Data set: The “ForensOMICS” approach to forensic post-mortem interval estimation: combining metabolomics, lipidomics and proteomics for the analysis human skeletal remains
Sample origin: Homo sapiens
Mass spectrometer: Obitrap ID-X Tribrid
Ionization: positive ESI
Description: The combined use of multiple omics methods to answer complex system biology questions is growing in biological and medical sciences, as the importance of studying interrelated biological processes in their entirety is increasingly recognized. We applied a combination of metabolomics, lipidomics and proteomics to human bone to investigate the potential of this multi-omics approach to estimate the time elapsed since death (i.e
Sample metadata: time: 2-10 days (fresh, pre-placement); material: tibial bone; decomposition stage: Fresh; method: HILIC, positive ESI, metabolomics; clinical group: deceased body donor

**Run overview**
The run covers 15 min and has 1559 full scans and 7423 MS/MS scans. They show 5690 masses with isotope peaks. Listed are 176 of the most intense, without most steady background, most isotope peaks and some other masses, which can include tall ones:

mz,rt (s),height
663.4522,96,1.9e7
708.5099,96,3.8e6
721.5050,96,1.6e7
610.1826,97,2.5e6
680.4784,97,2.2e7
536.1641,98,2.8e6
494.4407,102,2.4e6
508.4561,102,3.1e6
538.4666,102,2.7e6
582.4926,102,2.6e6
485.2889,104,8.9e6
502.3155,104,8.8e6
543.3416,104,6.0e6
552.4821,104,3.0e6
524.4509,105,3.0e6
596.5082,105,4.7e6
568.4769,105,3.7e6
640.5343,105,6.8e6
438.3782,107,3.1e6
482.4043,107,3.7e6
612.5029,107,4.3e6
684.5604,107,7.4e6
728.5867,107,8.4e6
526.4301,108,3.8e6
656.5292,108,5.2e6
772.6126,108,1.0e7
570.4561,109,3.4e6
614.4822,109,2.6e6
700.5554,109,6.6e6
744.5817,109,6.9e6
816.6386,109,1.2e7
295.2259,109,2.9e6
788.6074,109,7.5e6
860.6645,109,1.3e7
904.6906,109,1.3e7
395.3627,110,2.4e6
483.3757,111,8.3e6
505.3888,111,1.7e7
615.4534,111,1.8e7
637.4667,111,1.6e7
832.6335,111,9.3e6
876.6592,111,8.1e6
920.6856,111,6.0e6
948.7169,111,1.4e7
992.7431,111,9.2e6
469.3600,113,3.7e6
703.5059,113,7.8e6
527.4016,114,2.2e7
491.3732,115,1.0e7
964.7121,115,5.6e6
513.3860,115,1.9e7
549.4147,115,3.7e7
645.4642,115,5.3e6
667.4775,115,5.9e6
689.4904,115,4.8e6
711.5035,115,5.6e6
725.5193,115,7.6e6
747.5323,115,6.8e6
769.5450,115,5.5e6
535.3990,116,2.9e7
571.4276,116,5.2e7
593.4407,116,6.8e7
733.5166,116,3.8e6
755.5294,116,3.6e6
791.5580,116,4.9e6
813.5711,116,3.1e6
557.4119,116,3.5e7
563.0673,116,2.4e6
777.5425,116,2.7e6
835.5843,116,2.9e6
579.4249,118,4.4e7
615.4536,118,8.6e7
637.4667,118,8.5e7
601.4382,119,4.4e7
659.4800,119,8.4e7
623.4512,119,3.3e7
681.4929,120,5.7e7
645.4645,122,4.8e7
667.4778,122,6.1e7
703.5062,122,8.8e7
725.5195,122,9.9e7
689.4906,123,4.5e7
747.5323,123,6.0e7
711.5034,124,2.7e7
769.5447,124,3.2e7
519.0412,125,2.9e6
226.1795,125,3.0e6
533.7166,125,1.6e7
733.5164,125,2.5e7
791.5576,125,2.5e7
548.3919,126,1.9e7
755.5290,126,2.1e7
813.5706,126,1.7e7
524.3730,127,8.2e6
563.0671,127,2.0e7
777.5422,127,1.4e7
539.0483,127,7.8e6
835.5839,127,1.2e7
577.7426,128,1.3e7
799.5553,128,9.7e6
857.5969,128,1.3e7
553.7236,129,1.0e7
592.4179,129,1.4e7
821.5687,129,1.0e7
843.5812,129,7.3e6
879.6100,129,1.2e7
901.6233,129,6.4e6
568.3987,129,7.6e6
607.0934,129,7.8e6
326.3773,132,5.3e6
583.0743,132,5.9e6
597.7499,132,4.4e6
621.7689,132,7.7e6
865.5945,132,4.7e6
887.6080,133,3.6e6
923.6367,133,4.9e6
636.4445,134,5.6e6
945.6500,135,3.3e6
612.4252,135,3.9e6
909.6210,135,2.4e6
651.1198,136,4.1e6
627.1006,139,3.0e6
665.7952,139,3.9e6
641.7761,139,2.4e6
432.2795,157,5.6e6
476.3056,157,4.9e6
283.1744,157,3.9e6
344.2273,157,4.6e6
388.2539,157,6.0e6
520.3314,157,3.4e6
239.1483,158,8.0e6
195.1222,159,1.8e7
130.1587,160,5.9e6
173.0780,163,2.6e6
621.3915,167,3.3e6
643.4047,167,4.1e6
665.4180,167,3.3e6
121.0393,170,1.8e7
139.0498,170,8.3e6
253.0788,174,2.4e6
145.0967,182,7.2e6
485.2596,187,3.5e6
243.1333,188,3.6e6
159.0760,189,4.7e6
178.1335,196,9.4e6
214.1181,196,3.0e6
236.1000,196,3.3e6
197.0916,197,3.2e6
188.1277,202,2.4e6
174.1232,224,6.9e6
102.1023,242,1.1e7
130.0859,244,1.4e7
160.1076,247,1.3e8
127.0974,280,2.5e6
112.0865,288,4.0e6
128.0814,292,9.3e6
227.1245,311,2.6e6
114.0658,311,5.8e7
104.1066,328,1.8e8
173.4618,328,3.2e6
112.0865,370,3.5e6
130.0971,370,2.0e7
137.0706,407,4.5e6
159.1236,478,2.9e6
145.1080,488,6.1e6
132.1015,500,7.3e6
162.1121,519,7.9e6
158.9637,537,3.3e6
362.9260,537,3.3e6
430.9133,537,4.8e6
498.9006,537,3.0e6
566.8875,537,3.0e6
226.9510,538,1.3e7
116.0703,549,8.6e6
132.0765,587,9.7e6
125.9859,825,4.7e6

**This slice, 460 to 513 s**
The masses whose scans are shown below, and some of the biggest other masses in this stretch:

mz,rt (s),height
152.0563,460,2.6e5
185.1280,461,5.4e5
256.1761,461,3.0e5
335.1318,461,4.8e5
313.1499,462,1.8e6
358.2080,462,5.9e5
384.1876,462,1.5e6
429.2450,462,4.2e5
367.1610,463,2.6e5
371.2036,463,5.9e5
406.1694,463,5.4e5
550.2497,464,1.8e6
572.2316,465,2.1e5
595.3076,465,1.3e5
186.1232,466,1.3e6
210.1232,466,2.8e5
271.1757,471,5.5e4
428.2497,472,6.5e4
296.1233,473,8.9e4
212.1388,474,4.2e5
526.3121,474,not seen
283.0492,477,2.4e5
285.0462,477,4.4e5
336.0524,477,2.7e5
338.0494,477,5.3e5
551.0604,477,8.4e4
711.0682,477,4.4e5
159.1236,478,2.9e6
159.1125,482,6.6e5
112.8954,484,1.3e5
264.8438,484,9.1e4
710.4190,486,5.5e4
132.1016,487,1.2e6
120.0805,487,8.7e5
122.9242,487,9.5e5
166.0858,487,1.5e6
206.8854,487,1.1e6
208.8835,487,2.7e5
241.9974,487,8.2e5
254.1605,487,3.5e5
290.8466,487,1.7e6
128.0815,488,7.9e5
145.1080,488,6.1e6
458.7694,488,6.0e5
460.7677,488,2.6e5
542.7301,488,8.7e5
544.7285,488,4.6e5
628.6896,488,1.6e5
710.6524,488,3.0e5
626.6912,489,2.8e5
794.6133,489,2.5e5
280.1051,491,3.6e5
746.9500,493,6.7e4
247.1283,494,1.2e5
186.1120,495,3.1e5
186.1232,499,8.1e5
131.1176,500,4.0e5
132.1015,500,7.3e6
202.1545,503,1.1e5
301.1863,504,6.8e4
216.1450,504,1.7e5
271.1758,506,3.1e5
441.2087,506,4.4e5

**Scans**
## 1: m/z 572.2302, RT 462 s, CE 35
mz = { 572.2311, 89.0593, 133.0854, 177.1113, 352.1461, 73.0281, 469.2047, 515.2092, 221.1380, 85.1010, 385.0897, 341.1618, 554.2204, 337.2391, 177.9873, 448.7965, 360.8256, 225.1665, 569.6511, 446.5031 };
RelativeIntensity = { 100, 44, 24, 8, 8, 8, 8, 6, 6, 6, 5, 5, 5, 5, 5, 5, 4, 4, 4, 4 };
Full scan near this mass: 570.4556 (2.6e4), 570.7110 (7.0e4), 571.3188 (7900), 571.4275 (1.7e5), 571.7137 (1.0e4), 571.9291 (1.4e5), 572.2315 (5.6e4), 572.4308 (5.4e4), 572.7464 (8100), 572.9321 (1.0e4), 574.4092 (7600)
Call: Likely formula C25H35N5O9 ([M+Na]+, ion C25H35N5NaO9+). A better scan would help confirm this. Confidence 0.84. The spectrum may be mixed.
Peaks: m/z 73.0281 C3H5O2+; m/z 85.1010 C6H13+; m/z 89.0593 C4H9O2+; m/z 133.0854 C6H13O3+; m/z 337.2391 C23H31NO+•; m/z 341.1618 C21H22N2NaO+; m/z 352.1461 C14H23N3NaO6+; m/z 385.0897 C20H17O8+; m/z 469.2047 C22H30N4NaO6+; m/z 515.2092 C23H32N4NaO8+; m/z 554.2204 C25H33N5NaO8+; m/z 572.2311 C25H35N5NaO9+ precursor

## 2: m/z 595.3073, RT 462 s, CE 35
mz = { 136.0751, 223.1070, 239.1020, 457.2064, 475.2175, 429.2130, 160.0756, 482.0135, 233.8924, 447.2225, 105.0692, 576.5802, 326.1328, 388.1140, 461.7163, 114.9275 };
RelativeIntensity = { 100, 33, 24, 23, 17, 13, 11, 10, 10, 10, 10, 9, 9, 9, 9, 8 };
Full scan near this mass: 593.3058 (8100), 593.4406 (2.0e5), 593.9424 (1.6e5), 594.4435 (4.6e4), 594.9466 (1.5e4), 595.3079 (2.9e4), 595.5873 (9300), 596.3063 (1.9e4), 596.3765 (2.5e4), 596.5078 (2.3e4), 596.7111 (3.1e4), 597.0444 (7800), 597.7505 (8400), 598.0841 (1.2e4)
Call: No annotation.

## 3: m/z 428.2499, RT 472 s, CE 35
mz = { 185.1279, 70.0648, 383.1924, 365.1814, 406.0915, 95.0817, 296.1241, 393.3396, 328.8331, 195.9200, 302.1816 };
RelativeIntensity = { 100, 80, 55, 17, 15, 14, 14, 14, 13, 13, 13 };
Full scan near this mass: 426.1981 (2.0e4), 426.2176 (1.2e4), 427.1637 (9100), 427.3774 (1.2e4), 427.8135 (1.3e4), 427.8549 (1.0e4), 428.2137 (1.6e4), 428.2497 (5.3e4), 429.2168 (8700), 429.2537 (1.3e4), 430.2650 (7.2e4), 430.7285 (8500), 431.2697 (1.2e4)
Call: Neutral losses: C2H7N to 383.1924.

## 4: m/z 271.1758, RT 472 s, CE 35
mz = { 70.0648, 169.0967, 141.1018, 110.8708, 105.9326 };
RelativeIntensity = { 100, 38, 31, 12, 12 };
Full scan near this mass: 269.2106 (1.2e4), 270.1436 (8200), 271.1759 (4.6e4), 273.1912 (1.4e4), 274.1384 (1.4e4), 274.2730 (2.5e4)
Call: Likely formula C12H22N4O3 ([M+H]+, ion C12H23N4O3+). Confidence 0.77.
Peaks: m/z 70.0648 C4H8N+; m/z 141.1018 C7H13N2O+; m/z 169.0967 C8H13N2O2+
Candidates for C12H22N4O3 [M+H]+, with the chance of each: 0.20 CC(N)C(=O)N1CCCC1C(=O)NC(C)(C)C(N)=O (in silico); 0.80 other

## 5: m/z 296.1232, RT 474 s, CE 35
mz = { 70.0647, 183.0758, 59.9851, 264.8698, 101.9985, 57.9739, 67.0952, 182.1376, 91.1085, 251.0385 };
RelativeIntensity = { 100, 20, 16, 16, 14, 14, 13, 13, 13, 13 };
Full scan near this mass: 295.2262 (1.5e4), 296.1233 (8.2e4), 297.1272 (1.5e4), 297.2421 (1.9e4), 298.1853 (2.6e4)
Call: Best ion formula, uncertain: C13H18N3O5+. Confidence 0.51.
Peaks: m/z 70.0647 C4H8N+; m/z 183.0758 C8H11N2O3+

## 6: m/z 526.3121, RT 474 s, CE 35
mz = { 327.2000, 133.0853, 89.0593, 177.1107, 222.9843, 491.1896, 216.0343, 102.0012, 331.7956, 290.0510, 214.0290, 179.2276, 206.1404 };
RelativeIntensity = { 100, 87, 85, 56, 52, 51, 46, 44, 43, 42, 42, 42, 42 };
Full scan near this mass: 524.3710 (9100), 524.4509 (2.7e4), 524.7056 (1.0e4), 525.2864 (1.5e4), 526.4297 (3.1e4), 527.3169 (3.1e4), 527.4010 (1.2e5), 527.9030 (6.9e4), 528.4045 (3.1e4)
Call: The ion is C24H49NO9P+. A better scan would help confirm this.

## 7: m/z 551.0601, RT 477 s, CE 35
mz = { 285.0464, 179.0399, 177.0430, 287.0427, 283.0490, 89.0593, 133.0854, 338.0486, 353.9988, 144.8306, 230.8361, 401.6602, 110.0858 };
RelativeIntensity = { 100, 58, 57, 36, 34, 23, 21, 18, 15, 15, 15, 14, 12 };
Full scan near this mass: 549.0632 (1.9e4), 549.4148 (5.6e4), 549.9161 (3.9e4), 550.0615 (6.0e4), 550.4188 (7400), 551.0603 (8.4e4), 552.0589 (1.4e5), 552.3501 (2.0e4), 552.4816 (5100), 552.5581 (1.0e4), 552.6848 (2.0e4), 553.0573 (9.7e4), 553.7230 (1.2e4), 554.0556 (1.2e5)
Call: Unassigned.

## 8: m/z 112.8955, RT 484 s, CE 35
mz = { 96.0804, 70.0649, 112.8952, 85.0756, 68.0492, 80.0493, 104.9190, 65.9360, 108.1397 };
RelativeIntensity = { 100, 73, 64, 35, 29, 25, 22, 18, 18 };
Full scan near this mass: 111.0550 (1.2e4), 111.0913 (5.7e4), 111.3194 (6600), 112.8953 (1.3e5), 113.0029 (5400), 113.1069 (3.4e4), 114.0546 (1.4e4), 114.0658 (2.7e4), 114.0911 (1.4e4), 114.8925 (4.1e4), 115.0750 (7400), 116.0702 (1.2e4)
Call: No confident match or formula.

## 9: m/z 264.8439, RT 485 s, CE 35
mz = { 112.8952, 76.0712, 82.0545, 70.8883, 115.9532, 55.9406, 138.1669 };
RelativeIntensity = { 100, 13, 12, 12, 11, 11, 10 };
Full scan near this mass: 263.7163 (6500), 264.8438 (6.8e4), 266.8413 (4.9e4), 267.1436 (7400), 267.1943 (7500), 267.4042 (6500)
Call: Reads as inorganic or metal-containing ion. Confidence 0.65.

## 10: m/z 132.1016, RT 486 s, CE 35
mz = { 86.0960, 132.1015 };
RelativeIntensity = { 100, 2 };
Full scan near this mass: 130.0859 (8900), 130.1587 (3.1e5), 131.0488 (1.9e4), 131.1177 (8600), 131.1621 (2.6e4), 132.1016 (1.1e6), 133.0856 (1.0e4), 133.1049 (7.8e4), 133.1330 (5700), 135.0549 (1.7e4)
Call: Likely formula C6H13NO2 ([M+H]+, ion C6H14NO2+). Confidence 0.92. Class: Carboxylic acids and derivatives. A better scan would help confirm this.
Peaks: m/z 86.0960 C5H12N+; m/z 132.1015 C6H14NO2+ precursor
Candidates for C6H13NO2 [M+H]+, with the chance of each: 0.48 Isoleucine, CCC(C)C(N)C(=O)O; 0.08 Leucine, CC(C)CC(N)C(=O)O; 0.03 Norleucine, CCCCC(N)C(=O)O; 0.41 other

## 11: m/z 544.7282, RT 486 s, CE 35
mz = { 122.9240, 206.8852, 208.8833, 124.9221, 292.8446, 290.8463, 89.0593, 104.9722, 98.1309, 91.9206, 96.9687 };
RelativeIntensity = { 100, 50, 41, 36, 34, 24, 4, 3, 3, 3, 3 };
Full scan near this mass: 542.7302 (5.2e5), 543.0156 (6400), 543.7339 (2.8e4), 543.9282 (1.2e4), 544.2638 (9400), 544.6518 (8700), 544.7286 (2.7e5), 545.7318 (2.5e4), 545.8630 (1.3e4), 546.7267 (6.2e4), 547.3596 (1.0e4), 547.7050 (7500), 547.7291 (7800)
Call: Reads as inorganic or metal-containing ion. Confidence 0.80.

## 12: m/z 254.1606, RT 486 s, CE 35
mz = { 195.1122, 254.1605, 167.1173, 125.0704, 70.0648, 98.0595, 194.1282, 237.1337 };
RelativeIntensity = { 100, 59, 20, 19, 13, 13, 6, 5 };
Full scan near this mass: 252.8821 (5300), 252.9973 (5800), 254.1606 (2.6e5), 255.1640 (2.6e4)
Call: [M+H]+ of C11H19N5O2; a weak lead is Verpacamide A, NC(N)=NCCCC1NC(=O)C2CCCN2C1=O or something close to it. Confidence 0.59. Class: Carboxylic acids and derivatives.
Peaks: m/z 70.0648 C4H8N+; m/z 98.0595 C5H8NO+; m/z 125.0704 C6H9N2O+; m/z 167.1173 C9H15N2O+; m/z 194.1282 C10H16N3O+; m/z 195.1122 C10H15N2O2+; m/z 237.1337 C11H17N4O2+; m/z 254.1605 C11H20N5O2+ precursor

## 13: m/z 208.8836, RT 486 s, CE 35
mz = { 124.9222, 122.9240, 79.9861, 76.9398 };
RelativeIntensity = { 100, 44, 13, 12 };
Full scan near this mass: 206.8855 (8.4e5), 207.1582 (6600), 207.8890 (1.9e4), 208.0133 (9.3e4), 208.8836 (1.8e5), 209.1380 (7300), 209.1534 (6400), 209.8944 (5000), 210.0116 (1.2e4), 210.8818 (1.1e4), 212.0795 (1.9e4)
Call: Reads as inorganic or metal-containing ion. Confidence 0.65.

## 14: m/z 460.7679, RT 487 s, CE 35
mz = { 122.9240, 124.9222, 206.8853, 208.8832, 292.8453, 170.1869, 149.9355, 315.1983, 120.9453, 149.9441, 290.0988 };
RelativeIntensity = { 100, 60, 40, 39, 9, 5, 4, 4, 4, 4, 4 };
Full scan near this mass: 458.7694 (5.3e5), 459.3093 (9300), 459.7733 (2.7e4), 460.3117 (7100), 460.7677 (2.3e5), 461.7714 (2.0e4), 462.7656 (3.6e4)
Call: Reads as inorganic or metal-containing ion. Confidence 0.80.

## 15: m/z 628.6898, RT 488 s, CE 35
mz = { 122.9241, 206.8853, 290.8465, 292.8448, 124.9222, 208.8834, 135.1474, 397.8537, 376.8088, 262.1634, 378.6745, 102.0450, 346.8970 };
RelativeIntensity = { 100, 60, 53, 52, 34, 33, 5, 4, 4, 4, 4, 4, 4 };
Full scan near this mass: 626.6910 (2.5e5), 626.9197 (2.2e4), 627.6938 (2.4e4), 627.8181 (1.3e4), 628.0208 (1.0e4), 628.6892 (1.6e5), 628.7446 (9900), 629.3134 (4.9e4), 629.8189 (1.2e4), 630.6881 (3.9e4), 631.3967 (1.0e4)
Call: Reads as inorganic or metal-containing ion. Confidence 0.80.

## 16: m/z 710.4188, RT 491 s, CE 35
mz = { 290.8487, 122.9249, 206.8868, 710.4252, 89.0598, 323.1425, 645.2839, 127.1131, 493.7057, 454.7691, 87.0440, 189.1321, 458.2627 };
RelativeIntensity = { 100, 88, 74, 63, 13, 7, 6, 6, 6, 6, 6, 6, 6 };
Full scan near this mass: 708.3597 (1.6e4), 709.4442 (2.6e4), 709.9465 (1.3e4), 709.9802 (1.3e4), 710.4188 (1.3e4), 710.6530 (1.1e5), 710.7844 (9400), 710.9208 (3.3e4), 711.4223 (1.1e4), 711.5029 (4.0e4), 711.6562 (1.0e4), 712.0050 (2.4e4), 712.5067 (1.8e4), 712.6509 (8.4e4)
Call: Not annotated. The spectrum may be mixed.

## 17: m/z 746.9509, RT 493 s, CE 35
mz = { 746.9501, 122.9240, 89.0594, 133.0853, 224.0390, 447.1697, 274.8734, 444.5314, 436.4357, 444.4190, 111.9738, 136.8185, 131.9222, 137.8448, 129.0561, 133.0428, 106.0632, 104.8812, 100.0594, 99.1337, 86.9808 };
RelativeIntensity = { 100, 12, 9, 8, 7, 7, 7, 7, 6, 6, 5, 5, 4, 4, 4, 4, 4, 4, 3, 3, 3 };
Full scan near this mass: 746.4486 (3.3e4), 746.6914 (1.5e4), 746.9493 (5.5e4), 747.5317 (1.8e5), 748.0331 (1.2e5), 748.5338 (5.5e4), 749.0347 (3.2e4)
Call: No annotation. The spectrum may be mixed.

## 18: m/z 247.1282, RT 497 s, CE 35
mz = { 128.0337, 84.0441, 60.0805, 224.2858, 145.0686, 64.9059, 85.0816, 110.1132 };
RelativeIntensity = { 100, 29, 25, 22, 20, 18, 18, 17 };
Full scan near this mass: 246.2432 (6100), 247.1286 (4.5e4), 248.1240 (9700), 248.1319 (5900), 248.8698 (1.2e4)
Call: Best ion formula, uncertain: C10H19N2O5+. A better scan would help confirm this. Confidence 0.70.
Peaks: m/z 60.0805 C3H10N+; m/z 84.0441 C4H6NO+; m/z 128.0337 C5H6NO3+

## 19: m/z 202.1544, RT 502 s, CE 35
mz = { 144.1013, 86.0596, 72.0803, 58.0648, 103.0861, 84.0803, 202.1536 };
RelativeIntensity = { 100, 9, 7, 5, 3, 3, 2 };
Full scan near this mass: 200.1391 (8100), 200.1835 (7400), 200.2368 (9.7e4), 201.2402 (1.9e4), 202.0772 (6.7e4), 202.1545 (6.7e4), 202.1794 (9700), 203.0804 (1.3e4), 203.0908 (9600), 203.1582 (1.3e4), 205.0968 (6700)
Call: The ion is C9H20N3O2+. Confidence 0.99.
Peaks: m/z 58.0648 C3H8N+; m/z 72.0803 C4H10N+; m/z 86.0596 C4H8NO+; m/z 144.1013 C7H14NO2+; m/z 202.1536 C9H20N3O2+ precursor

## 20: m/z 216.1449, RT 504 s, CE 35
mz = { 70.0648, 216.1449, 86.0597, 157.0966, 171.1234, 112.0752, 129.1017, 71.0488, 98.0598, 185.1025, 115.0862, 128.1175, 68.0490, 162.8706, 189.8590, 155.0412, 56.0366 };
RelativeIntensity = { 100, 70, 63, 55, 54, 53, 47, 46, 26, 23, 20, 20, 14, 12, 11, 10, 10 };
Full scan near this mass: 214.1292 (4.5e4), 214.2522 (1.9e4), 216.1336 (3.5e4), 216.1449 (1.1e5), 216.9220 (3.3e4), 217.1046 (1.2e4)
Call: Likely formula C8H17N5O2 ([M+H]+, ion C8H18N5O2+). Confidence 0.99.
Peaks: m/z 68.0490 C4H6N+; m/z 70.0648 C4H8N+; m/z 71.0488 C4H7O+; m/z 86.0597 C4H8NO+; m/z 98.0598 C5H8NO+; m/z 112.0752 C6H10NO+; m/z 115.0862 C5H11N2O+; m/z 128.1175 C6H14N3+; m/z 129.1017 C6H13N2O+; m/z 157.0966 C7H13N2O2+; m/z 171.1234 C7H15N4O+; m/z 185.1025 C7H13N4O2+; m/z 216.1449 C8H18N5O2+ precursor
Candidates for C8H17N5O2 [M+H]+, with the chance of each: 0.12 CNC(=O)C(CCCNC(=N)N)NC=O (in silico); 0.11 2-acetamido-5-(diaminomethylideneamino)pentanamide, CC(=O)NC(CCCN=C(N)N)C(N)=O; 0.77 other

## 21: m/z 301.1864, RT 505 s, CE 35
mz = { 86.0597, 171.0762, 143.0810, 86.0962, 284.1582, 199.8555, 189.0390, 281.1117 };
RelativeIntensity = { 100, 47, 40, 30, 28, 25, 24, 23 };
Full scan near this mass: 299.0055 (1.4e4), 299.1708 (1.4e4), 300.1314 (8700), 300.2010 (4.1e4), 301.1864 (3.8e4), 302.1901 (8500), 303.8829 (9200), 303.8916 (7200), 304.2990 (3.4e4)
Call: Likely formula C13H24N4O4 ([M+H]+, ion C13H25N4O4+). Confidence 0.95. Class: Carboxylic acids and derivatives.
Peaks: m/z 86.0597 C4H8NO+; m/z 86.0962 C5H12N+; m/z 143.0810 C6H11N2O2+; m/z 171.0762 C7H11N2O3+

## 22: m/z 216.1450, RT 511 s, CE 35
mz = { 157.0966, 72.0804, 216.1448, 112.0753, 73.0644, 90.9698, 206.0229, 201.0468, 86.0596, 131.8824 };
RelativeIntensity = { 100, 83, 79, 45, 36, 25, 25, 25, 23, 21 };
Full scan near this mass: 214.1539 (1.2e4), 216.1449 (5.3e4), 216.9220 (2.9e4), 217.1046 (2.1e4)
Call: Likely formula C8H17N5O2 ([M+H]+, ion C8H18N5O2+). Confidence 0.90. Class: Carboxylic acids and derivatives. A better scan would help confirm this.
Peaks: m/z 72.0804 C4H10N+; m/z 73.0644 C4H9O+; m/z 86.0596 C4H8NO+; m/z 112.0753 C6H10NO+; m/z 157.0966 C7H13N2O2+; m/z 216.1448 C8H18N5O2+ precursor
Candidates for C8H17N5O2 [M+H]+, with the chance of each: 0.13 CC(NC(=O)CCCN=C(N)N)C(N)=O (in silico); 0.05 2-acetamido-5-(diaminomethylideneamino)pentanamide, CC(=O)NC(CCCN=C(N)N)C(N)=O; 0.04 CC(N)C(=O)NC(C=O)CCN=C(N)N (in silico); 0.78 other

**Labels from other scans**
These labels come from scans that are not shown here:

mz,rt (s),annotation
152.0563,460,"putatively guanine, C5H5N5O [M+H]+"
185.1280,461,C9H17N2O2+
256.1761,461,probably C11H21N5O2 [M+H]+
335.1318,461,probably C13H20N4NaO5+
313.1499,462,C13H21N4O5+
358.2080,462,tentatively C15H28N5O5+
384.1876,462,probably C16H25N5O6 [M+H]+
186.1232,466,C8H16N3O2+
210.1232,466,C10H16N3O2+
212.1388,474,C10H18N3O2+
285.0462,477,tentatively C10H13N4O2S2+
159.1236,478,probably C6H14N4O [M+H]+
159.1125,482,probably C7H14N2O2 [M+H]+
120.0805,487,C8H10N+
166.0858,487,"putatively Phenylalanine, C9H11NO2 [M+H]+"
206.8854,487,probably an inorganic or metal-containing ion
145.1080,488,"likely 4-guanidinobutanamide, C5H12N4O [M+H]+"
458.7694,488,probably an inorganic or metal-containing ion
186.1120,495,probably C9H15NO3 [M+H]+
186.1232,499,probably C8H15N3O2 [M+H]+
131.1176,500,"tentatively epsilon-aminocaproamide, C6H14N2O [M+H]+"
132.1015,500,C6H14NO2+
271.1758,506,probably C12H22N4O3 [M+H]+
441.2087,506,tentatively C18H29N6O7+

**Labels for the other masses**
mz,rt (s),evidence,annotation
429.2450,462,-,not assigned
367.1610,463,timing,probably [M+H-NH3]+ of the molecule that gives 384.1876 (C16H25N5O6)
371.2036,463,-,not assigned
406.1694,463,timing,probably [M+Na]+ of the molecule that gives 384.1876 (C16H25N5O6)
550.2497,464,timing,probably [M+H]+ of the molecule that gives 572.2316 (C25H35N5O9)
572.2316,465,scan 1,probably C25H35N5O9 [M+Na]+ (the spectrum may be mixed)
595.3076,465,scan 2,not assigned
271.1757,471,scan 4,probably C12H22N4O3 [M+H]+
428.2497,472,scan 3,not assigned
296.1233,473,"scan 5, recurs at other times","tentatively C13H18N3O5+ (perhaps background, or a peak's tail)"
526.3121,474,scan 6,"probably C24H49NO9P+ (not in the survey scan, so doubtful)"
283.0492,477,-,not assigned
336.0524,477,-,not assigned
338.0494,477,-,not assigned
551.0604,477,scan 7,not assigned
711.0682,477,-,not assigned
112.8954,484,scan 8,not assigned
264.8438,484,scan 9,probably an inorganic or metal-containing ion
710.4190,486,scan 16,not assigned
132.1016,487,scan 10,probably C6H13NO2 [M+H]+
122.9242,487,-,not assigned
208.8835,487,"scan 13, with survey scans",probably an isotope peak of 206.8854
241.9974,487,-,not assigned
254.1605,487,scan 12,"tentatively Verpacamide A or an isomer, C11H19N5O2 [M+H]+"
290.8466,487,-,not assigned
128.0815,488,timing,probably [M+H-NH3]+ of the molecule that gives 145.1080 (likely 4-guanidinobutanamide)
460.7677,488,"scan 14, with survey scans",probably an isotope peak of 458.7694
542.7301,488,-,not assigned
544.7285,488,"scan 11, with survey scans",probably an isotope peak of 542.7301
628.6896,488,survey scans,probably an isotope peak of 626.6912
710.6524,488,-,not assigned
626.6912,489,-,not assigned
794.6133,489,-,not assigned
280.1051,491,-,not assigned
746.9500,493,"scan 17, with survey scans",probably an isotope peak of 746.4482
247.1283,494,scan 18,tentatively C10H19N2O5+
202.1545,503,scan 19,C9H20N3O2+
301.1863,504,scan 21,probably C13H24N4O4 [M+H]+
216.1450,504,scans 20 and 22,probably C8H17N5O2 [M+H]+

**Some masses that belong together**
- At 462 s, 3 masses probably come from one molecule, C16H25N5O6: 384.1876 [M+H]+, 406.1694 [M+Na]+ and 367.1610 [M+H-NH3]+.
- At 465 s, 2 masses probably come from one molecule, C25H35N5O9: 572.2316 [M+Na]+ and 550.2497 [M+H]+.
- At 488 s, 2 masses probably come from one molecule, likely 4-guanidinobutanamide (C5H12N4O): 145.1080 [M+H]+ and 128.0815 [M+H-NH3]+.